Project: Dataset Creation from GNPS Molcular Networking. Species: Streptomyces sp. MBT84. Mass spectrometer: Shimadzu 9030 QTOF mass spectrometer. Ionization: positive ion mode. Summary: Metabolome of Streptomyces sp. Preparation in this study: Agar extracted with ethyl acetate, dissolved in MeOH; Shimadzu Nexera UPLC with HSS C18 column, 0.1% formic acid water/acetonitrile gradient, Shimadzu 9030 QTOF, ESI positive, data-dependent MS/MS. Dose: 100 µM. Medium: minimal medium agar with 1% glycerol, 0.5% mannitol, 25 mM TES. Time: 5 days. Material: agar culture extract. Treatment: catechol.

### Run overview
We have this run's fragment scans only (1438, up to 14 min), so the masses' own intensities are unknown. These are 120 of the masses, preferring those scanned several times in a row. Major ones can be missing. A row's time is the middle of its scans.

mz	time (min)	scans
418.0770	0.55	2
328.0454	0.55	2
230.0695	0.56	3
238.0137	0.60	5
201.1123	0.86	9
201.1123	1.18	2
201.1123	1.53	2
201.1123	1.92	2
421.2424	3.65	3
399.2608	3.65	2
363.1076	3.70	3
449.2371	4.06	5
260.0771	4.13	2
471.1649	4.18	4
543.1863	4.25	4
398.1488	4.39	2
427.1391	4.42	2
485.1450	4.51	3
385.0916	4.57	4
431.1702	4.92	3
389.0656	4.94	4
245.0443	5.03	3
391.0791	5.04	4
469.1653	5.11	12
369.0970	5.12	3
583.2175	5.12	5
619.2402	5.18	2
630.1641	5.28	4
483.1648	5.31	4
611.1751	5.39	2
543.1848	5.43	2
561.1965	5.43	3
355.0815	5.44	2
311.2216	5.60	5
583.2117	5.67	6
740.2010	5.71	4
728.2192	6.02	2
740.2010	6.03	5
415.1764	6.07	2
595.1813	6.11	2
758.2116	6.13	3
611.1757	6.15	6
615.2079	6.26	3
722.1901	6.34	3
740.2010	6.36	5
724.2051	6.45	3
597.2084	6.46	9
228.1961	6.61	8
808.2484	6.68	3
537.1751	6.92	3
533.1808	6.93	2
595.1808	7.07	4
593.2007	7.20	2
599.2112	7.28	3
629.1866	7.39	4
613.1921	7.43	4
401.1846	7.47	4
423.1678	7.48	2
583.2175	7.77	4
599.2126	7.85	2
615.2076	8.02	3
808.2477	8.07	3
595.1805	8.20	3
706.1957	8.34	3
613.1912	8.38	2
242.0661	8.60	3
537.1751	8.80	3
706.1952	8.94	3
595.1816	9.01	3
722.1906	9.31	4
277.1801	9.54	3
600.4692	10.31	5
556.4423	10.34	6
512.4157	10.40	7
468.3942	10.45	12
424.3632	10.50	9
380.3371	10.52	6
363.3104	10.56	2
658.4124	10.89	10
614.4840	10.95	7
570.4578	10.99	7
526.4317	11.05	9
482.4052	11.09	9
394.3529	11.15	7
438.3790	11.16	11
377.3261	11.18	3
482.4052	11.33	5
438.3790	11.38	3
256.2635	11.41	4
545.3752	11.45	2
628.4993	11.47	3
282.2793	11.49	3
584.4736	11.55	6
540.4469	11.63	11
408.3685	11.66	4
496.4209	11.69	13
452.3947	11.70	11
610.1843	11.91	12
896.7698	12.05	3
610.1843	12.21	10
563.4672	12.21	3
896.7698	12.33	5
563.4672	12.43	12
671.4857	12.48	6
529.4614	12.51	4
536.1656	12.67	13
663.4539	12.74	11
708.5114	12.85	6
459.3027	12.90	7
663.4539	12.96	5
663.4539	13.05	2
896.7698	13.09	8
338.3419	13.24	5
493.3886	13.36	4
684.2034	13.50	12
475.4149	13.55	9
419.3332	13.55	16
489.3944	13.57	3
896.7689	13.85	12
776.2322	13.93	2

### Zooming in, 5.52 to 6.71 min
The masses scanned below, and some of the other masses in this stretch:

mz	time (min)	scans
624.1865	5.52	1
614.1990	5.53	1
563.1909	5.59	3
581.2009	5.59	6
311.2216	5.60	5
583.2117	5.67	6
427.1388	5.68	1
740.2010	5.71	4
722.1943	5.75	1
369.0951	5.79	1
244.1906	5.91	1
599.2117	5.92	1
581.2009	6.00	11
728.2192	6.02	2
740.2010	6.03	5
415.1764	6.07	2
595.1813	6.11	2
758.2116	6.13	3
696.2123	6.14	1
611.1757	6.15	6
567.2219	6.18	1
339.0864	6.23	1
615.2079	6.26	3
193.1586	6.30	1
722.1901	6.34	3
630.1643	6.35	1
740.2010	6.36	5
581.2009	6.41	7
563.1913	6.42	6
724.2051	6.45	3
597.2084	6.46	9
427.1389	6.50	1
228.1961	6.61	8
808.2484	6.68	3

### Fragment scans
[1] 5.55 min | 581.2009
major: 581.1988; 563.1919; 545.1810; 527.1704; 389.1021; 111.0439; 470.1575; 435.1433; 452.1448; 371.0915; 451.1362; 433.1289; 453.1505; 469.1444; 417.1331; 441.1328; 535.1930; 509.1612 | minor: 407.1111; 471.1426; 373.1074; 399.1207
Ion C31H33O11+, likely [M+H]+ of C31H32O11; structure open. (p = 0.76).
Peaks: 111.0439 C6H7O2+; 371.0915 C23H15O5+; 373.1074 C23H17O5+; 389.1021 C23H17O6+; 399.1207 C25H19O5+; 407.1111 C23H19O7+; 417.1331 C25H21O6+; 433.1289 C25H21O7+; 435.1433 C25H23O7+; 452.1448 C25H24O8+•; 470.1575 C25H26O9+•; 471.1426 C28H23O7+; 509.1612 C31H25O7+; 527.1704 C31H27O8+ (3 H2O lost); 545.1810 C31H29O9+ (2 H2O lost); 563.1919 C31H31O10+ (H2O lost); 581.1988 C31H33O11+ (precursor)

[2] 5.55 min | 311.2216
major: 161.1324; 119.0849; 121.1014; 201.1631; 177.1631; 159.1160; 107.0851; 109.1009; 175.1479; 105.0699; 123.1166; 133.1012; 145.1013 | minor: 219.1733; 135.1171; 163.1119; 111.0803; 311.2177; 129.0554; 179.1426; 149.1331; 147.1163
The ion is C18H31O4+. (p = 0.99).
Peaks: 105.0699 C8H9+; 107.0851 C8H11+; 109.1009 C8H13+; 111.0803 C7H11O+; 119.0849 C9H11+; 121.1014 C9H13+; 123.1166 C9H15+; 129.0554 C6H9O3+; 133.1012 C10H13+; 135.1171 C10H15+; 145.1013 C11H13+; 147.1163 C11H15+; 149.1331 C11H17+; 159.1160 C12H15+; 161.1324 C12H17+; 163.1119 C11H15O+; 175.1479 C13H19+; 177.1631 C13H21+; 179.1426 C12H19O+; 201.1631 C15H21+; 219.1733 C15H23O+ (C3H8O3 lost)

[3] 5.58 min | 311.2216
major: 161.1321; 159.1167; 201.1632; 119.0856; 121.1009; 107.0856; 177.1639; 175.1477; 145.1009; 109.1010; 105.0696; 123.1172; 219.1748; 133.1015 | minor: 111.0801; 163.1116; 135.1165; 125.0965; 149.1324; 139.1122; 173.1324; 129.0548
The ion is C18H31O4+. (p = 0.99).
Peaks: 105.0696 C8H9+; 107.0856 C8H11+; 109.1010 C8H13+; 111.0801 C7H11O+; 119.0856 C9H11+; 121.1009 C9H13+; 123.1172 C9H15+; 125.0965 C8H13O+; 129.0548 C6H9O3+; 133.1015 C10H13+; 135.1165 C10H15+; 139.1122 C9H15O+; 145.1009 C11H13+; 149.1324 C11H17+; 159.1167 C12H15+; 161.1321 C12H17+; 163.1116 C11H15O+; 175.1477 C13H19+; 177.1639 C13H21+; 201.1632 C15H21+; 219.1748 C15H23O+ (C3H8O3 lost)

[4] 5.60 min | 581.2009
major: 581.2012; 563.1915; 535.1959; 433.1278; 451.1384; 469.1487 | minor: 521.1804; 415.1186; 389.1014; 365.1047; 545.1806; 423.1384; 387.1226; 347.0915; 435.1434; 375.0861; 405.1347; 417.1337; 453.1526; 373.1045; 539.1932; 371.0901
The ion is C31H33O11+. Another ion of the same compound would help confirm this. (p = 0.97).
Peaks: 347.0915 C21H15O5+; 371.0901 C23H15O5+; 375.0861 C22H15O6+; 387.1226 C24H19O5+; 389.1014 C23H17O6+; 405.1347 C24H21O6+; 415.1186 C25H19O6+; 417.1337 C25H21O6+; 433.1278 C25H21O7+; 435.1434 C25H23O7+; 451.1384 C25H23O8+; 453.1526 C25H25O8+; 469.1487 C25H25O9+; 521.1804 C29H29O9+ (C2H4O2 lost); 535.1959 C30H31O9+ (CH2O2 lost); 545.1806 C31H29O9+ (2 H2O lost); 563.1915 C31H31O10+ (H2O lost); 581.2012 C31H33O11+ (precursor)

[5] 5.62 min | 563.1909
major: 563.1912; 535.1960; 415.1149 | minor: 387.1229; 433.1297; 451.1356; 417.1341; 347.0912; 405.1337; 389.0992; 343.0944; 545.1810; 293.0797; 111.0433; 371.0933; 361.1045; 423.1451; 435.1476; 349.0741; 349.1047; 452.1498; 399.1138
The ion is C31H31O10+. (p = 0.97).
Chance of each structure for C31H30O10 [M+H]+: 16% Moromycin B, CC1OC2OC3C(C)OC(c4ccc5c(c4O)C(=O)c4ccc6c(c4C5=O)C(=O)CC(C)(O)C6)CC3OC2CC1=O; 11% Grincamycin L, CC1OC(OC2CCC(c3ccc4c(c3O)C(=O)c3cc5c(c(O)c3C4=O)CC(C)(O)CC5=O)OC2C)C=CC1=O; 73% something else
Peaks: 111.0433 C6H7O2+; 293.0797 C18H13O4+; 347.0912 C21H15O5+; 387.1229 C24H19O5+; 405.1337 C24H21O6+; 417.1341 C25H21O6+; 423.1451 C24H23O7+; 433.1297 C25H21O7+; 535.1960 C30H31O9+ (CO lost); 545.1810 C31H29O9+ (H2O lost); 563.1912 C31H31O10+ (precursor)

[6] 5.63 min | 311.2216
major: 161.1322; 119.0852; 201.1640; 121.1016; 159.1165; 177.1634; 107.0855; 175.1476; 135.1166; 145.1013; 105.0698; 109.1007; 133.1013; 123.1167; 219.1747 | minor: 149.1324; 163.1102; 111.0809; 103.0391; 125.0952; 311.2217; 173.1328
The ion is C18H31O4+. (p = 0.99).
Peaks: 103.0391 C4H7O3+; 105.0698 C8H9+; 107.0855 C8H11+; 109.1007 C8H13+; 111.0809 C7H11O+; 119.0852 C9H11+; 121.1016 C9H13+; 123.1167 C9H15+; 125.0952 C8H13O+; 133.1013 C10H13+; 135.1166 C10H15+; 145.1013 C11H13+; 149.1324 C11H17+; 159.1165 C12H15+; 161.1322 C12H17+; 175.1476 C13H19+; 177.1634 C13H21+; 201.1640 C15H21+; 219.1747 C15H23O+ (C3H8O3 lost); 311.2217 C18H31O4+ (precursor)

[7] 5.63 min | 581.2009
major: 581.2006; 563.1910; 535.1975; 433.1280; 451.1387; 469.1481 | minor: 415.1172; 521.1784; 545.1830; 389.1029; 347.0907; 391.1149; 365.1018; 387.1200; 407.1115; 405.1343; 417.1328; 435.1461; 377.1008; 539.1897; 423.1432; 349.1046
The ion is C31H33O11+. Another ion of the same compound would help confirm this. (p = 0.96).
Peaks: 347.0907 C21H15O5+; 365.1018 C21H17O6+; 377.1008 C22H17O6+; 389.1029 C23H17O6+; 405.1343 C24H21O6+; 407.1115 C23H19O7+; 415.1172 C25H19O6+; 417.1328 C25H21O6+; 423.1432 C24H23O7+; 433.1280 C25H21O7+; 451.1387 C25H23O8+; 469.1481 C25H25O9+; 521.1784 C29H29O9+ (C2H4O2 lost); 535.1975 C30H31O9+ (CH2O2 lost); 539.1897 C29H31O10+ (C2H2O lost); 563.1910 C31H31O10+ (H2O lost); 581.2006 C31H33O11+ (precursor)

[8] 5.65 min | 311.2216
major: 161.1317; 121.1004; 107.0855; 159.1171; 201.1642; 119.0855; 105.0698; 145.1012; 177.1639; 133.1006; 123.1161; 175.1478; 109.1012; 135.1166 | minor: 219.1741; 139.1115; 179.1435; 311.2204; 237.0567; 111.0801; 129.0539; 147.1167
The ion is C18H31O4+. (p = 0.99).
Peaks: 105.0698 C8H9+; 107.0855 C8H11+; 109.1012 C8H13+; 111.0801 C7H11O+; 119.0855 C9H11+; 121.1004 C9H13+; 123.1161 C9H15+; 129.0539 C6H9O3+; 133.1006 C10H13+; 135.1166 C10H15+; 139.1115 C9H15O+; 145.1012 C11H13+; 147.1167 C11H15+; 159.1171 C12H15+; 161.1317 C12H17+; 175.1478 C13H19+; 177.1639 C13H21+; 179.1435 C12H19O+; 201.1642 C15H21+; 219.1741 C15H23O+ (C3H8O3 lost); 311.2204 C18H31O4+ (precursor)

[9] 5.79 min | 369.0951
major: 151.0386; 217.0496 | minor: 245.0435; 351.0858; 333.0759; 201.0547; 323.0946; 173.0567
[M+H]+ of C20H16O7; a weak lead is Cc1cc(O)cc(O)c1C(=O)c1c(O)cccc1Cc1cc(O)cc(=O)o1 or something close to it. (p = 0.61).
Chance of each structure for C20H16O7 [M+H]+: 13% Cc1cc(O)cc(O)c1C(=O)c1c(O)cccc1Cc1cc(O)cc(=O)o1; 4% Cc1cc(O)cc(O)c1C(=O)c1c(O)cc(O)cc1Cc1cc(=O)cco1; 83% something else
Peaks: 151.0386 C8H7O3+; 217.0496 C12H9O4+; 245.0435 C13H9O5+; 333.0759 C20H13O5+ (2 H2O lost); 351.0858 C20H15O6+ (H2O lost)

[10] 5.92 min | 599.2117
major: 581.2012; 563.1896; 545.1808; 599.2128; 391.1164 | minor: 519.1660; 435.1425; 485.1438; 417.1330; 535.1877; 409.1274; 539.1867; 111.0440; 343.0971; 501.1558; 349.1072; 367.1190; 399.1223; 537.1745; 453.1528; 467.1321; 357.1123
Ion C31H35O12+, likely [M+H]+ of C31H34O12; structure open. (p = 0.86).
Peaks: 111.0440 C6H7O2+; 343.0971 C22H15O4+; 349.1072 C21H17O5+; 357.1123 C23H17O4+; 391.1164 C23H19O6+; 409.1274 C23H21O7+; 417.1330 C25H21O6+; 435.1425 C25H23O7+; 453.1528 C25H25O8+; 467.1321 C25H23O9+; 485.1438 C25H25O10+; 501.1558 C29H25O8+; 519.1660 C29H27O9+; 537.1745 C29H29O10+ (C2H6O2 lost); 545.1808 C31H29O9+ (3 H2O lost); 563.1896 C31H31O10+ (2 H2O lost); 581.2012 C31H33O11+ (H2O lost); 599.2128 C31H35O12+ (precursor)

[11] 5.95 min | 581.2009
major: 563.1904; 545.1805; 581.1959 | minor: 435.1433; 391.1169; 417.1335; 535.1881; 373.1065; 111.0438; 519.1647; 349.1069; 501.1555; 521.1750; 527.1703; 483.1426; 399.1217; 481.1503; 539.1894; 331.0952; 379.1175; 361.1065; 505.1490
Best ion formula, uncertain: C31H33O11+. (p = 0.61).
Peaks: 111.0438 C6H7O2+; 349.1069 C21H17O5+; 373.1065 C23H17O5+; 391.1169 C23H19O6+; 417.1335 C25H21O6+; 435.1433 C25H23O7+; 501.1555 C29H25O8+; 519.1647 C29H27O9+ (C2H6O2 lost); 527.1703 C31H27O8+ (3 H2O lost); 545.1805 C31H29O9+ (2 H2O lost); 563.1904 C31H31O10+ (H2O lost); 581.1959 C31H33O11+ (precursor)

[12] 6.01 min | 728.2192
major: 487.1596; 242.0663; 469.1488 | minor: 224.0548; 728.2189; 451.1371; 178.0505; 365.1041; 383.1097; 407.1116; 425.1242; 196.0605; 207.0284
Ranked ion formulas (unconfirmed): C35H38NO16+, score 0.65. If right, neutral C35H34O16, [M+NH4]+. Under C35H38NO16+: fragments: 487.1596 C25H27O10+, 469.1488 C25H25O9+, 451.1371 C25H23O8+, 242.0663 C10H12NO6+, 224.0548 C10H10NO5+, 178.0505 C9H8NO3+.

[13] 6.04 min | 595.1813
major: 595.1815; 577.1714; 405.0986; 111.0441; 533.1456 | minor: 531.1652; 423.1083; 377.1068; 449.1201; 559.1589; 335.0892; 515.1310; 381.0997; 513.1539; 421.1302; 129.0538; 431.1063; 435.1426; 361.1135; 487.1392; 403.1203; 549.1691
Ion C31H31O12+, likely [M+H]+ of C31H30O12; structure open. (p = 0.80).
Peaks: 111.0441 C6H7O2+; 129.0538 C6H9O3+; 361.1135 C15H21O10+; 377.1068 C15H21O11+; 423.1083 C23H19O8+; 435.1426 C25H23O7+; 487.1392 C28H23O8+; 513.1539 C30H25O8+; 531.1652 C30H27O9+ (CH2O2 + H2O lost); 533.1456 C29H25O10+ (C2H6O2 lost); 559.1589 C31H27O10+ (2 H2O lost); 577.1714 C31H29O11+ (H2O lost); 595.1815 C31H31O12+ (precursor)

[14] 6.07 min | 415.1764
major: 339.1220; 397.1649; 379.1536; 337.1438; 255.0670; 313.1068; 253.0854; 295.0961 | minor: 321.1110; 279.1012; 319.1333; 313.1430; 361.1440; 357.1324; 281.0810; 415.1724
Losses from the precursor: H2O to 397.1649. Ranked ion formulas (unconfirmed): C23H27O7+, score 0.89. Under C23H27O7+: fragments: 397.1649 C23H25O6+, 379.1536 C23H23O5+, 361.1440 C23H21O4+, 357.1324 C20H21O6+, 339.1220 C20H19O5+, 337.1438 C21H21O4+, 321.1110 C20H17O4+, 319.1333 C21H19O3+, 313.1430 C19H21O4+, 313.1068 C18H17O5+, 295.0961 C18H15O4+, 281.0810 C17H13O4+, 279.1012 C18H15O3+, 253.0854 C16H13O3+.

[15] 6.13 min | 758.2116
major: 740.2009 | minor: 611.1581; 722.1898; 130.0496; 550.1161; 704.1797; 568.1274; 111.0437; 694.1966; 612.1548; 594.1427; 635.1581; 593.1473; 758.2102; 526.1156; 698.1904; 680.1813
Losses from the precursor: H2O to 740.2009, 2 H2O to 722.1898. Fragments with one fitting formula: 130.0496 C5H8NO3+. Ranked ion formulas (unconfirmed): C32H40NO20+, score 0.46.

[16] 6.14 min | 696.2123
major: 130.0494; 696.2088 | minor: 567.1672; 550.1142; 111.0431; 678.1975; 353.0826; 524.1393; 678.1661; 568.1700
Losses from the precursor: C5H7NO3 to 567.1672. Fragments with one fitting formula: 130.0494 C5H8NO3+.

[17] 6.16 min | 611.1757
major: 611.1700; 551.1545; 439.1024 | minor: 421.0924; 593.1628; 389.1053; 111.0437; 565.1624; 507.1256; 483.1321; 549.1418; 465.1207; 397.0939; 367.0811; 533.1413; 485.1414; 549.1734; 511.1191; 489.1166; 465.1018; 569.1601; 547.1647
Losses from the precursor: H2O to 593.1628, C2H4O2 to 551.1545. Fragments with one fitting formula: 111.0437 C6H7O2+.

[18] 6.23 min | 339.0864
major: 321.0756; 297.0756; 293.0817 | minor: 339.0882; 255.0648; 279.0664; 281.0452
C19H14O6, seen as [M+H]+. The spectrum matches Rabelomycin, CC1(O)CC(=O)c2c(cc(O)c3c2C(=O)c2cccc(O)c2C3=O)C1 (MSI level 2). Belongs to Angucyclines.
Peaks: 255.0648 C15H11O4+ (C4H4O2 lost); 293.0817 C18H13O4+ (CH2O2 lost); 297.0756 C17H13O5+ (C2H2O lost); 321.0756 C19H13O5+ (H2O lost); 339.0882 C19H15O6+ (precursor)

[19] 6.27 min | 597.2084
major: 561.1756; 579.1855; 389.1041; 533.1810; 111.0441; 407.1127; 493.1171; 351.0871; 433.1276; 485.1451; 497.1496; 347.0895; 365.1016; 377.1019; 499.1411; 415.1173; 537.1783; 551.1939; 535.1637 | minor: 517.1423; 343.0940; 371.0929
Fragments with one fitting formula: 111.0441 C6H7O2+.

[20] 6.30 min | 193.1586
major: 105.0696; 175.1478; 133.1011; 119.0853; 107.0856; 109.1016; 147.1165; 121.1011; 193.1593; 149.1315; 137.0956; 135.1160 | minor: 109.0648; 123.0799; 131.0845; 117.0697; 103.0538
The ion is C13H21O+. (p = 1.00).
Peaks: 103.0538 C8H7+; 105.0696 C8H9+ (C5H12O lost); 107.0856 C8H11+ (C5H10O lost); 109.0648 C7H9O+ (C6H12 lost); 109.1016 C8H13+ (C5H8O lost); 119.0853 C9H11+ (C4H10O lost); 121.1011 C9H13+ (C4H8O lost); 123.0799 C8H11O+ (C5H10 lost); 131.0845 C10H11+; 133.1011 C10H13+ (C3H8O lost); 135.1160 C10H15+ (C3H6O lost); 137.0956 C9H13O+ (C4H8 lost); 147.1165 C11H15+ (C2H6O lost); 149.1315 C11H17+ (C2H4O lost); 175.1478 C13H19+ (H2O lost); 193.1593 C13H21O+ (precursor)

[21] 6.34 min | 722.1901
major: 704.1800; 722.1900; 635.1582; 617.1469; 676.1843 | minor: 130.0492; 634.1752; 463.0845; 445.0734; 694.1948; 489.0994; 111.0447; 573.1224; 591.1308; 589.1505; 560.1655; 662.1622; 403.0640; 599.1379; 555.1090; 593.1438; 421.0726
Losses from the precursor: H2O to 704.1800, CH2O2 to 676.1843. Ranked ion formulas (unconfirmed): C25H41NO21P+, score 0.70. If right, neutral C25H40NO21P, [M+H]+. Under C25H41NO21P+: peaks explained: 704.1800 C25H39NO20P+, 694.1948 C24H41NO20P+, 676.1843 C24H39NO19P+, 635.1582 C22H36O19P+, 634.1752 C22H37NO18P+, 617.1469 C22H34O18P+, 489.0994 C16H26O15P+, 463.0845 C14H24O15P+, 445.0734 C14H22O14P+, 130.0492 C5H8NO3+.

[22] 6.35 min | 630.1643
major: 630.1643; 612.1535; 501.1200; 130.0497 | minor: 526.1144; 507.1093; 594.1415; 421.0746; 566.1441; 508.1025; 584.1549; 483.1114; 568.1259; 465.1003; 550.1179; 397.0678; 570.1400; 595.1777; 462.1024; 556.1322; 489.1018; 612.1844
Losses from the precursor: H2O to 612.1535, 2 H2O to 594.1415, C5H7NO3 to 501.1200. Fragments with one fitting formula: 130.0497 C5H8NO3+.

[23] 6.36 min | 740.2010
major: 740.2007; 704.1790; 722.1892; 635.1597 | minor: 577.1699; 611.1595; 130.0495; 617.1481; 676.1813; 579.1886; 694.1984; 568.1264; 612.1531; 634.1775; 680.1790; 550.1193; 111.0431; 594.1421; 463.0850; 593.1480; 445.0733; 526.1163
Losses from the precursor: H2O to 722.1892, 2 H2O to 704.1790, C5H7NO3 to 611.1595. Fragments with one fitting formula: 130.0495 C5H8NO3+.

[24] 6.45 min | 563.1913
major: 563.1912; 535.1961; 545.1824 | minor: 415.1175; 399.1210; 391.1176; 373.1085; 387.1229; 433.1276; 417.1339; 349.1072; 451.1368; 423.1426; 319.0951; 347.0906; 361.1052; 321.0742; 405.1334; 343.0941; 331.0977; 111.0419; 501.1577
Best ion formula, uncertain: C31H31O10+. (p = 0.62).
Chance of each structure for C31H30O10 [M+H]+: 26% Moromycin B, CC1OC2OC3C(C)OC(c4ccc5c(c4O)C(=O)c4ccc6c(c4C5=O)C(=O)CC(C)(O)C6)CC3OC2CC1=O; 21% Grincamycin L, CC1OC(OC2CCC(c3ccc4c(c3O)C(=O)c3cc5c(c(O)c3C4=O)CC(C)(O)CC5=O)OC2C)C=CC1=O; 53% something else
Peaks: 319.0951 C20H15O4+; 321.0742 C19H13O5+; 331.0977 C21H15O4+; 347.0906 C21H15O5+; 349.1072 C21H17O5+; 361.1052 C22H17O5+; 387.1229 C24H19O5+; 391.1176 C23H19O6+; 399.1210 C25H19O5+; 405.1334 C24H21O6+; 415.1175 C25H19O6+; 417.1339 C25H21O6+; 423.1426 C24H23O7+; 433.1276 C25H21O7+; 451.1368 C25H23O8+; 535.1961 C30H31O9+ (CO lost); 545.1824 C31H29O9+ (H2O lost); 563.1912 C31H31O10+ (precursor)

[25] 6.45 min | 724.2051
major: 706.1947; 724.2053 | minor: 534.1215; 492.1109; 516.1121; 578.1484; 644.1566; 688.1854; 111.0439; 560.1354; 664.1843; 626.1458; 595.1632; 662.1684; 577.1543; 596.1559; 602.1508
Formula C30H36F3NO16 ([M+H]+), rings plus double bonds: 12. No structure assigned.
Peaks: 111.0439 C6H7O2+; 492.1109 C20H21F3NO10+; 534.1215 C22H23F3NO11+; 578.1484 C24H27F3NO12+; 644.1566 C28H29F3NO13+; 688.1854 C30H33F3NO14+ (2 H2O lost); 706.1947 C30H35F3NO15+ (H2O lost); 724.2053 C30H37F3NO16+ (precursor)

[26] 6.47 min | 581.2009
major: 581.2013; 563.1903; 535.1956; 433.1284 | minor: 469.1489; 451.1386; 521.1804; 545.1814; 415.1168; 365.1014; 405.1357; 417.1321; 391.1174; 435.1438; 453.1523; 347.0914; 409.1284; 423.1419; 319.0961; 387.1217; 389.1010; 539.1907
Best ion formula, uncertain: C31H33O11+. This scan alone may not settle the call. (p = 0.75).
Peaks: 319.0961 C20H15O4+; 347.0914 C21H15O5+; 365.1014 C21H17O6+; 387.1217 C24H19O5+; 389.1010 C23H17O6+; 391.1174 C23H19O6+; 409.1284 C23H21O7+; 415.1168 C25H19O6+; 417.1321 C25H21O6+; 423.1419 C24H23O7+; 433.1284 C25H21O7+; 435.1438 C25H23O7+; 451.1386 C25H23O8+; 453.1523 C25H25O8+; 469.1489 C25H25O9+; 521.1804 C29H29O9+ (C2H4O2 lost); 535.1956 C30H31O9+ (CH2O2 lost); 539.1907 C29H31O10+ (C2H2O lost); 545.1814 C31H29O9+ (2 H2O lost); 563.1903 C31H31O10+ (H2O lost); 581.2013 C31H33O11+ (precursor)

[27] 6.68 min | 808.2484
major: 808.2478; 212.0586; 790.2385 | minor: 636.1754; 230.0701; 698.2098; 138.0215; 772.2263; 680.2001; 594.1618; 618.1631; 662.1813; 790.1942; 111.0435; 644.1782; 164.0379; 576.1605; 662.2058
Losses from the precursor: H2O to 790.2385, 2 H2O to 772.2263.

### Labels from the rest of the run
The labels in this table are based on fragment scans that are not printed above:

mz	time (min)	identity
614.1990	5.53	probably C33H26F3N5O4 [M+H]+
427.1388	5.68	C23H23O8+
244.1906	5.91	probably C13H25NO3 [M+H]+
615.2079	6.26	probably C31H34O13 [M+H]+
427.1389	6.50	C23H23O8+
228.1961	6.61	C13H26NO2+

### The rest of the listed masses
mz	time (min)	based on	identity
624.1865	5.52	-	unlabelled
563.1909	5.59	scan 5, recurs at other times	C31H31O10+ (perhaps background, or a peak's tail)
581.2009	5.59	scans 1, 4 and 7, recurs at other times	probably C31H32O11 [M+H]+ (perhaps background, or a peak's tail)
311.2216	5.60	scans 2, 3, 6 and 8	C18H31O4+
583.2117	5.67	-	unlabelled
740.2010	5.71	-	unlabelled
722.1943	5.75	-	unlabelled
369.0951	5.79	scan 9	tentatively Cc1cc(O)cc(O)c1C(=O)c1c(O)cccc1Cc1cc(O)cc(=O)o1 or an isomer, C20H16O7 [M+H]+
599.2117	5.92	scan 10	probably C31H34O12 [M+H]+
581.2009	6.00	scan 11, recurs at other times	tentatively C31H33O11+ (perhaps background, or a peak's tail)
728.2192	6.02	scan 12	unlabelled
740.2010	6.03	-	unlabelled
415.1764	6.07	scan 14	unlabelled
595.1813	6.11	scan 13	probably C31H30O12 [M+H]+
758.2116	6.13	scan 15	unlabelled
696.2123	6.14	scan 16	unlabelled
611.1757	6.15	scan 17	unlabelled
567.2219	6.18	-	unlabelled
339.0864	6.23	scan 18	putatively Rabelomycin, C19H14O6 [M+H]+
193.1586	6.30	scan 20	C13H21O+
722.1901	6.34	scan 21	unlabelled
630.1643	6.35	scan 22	unlabelled
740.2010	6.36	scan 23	unlabelled
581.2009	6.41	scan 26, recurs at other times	tentatively C31H33O11+ (perhaps background, or a peak's tail)
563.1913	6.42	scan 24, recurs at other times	tentatively C31H31O10+ (perhaps background, or a peak's tail)
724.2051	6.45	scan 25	probably C30H36F3NO16 [M+H]+
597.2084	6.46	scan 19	unlabelled
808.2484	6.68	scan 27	unlabelled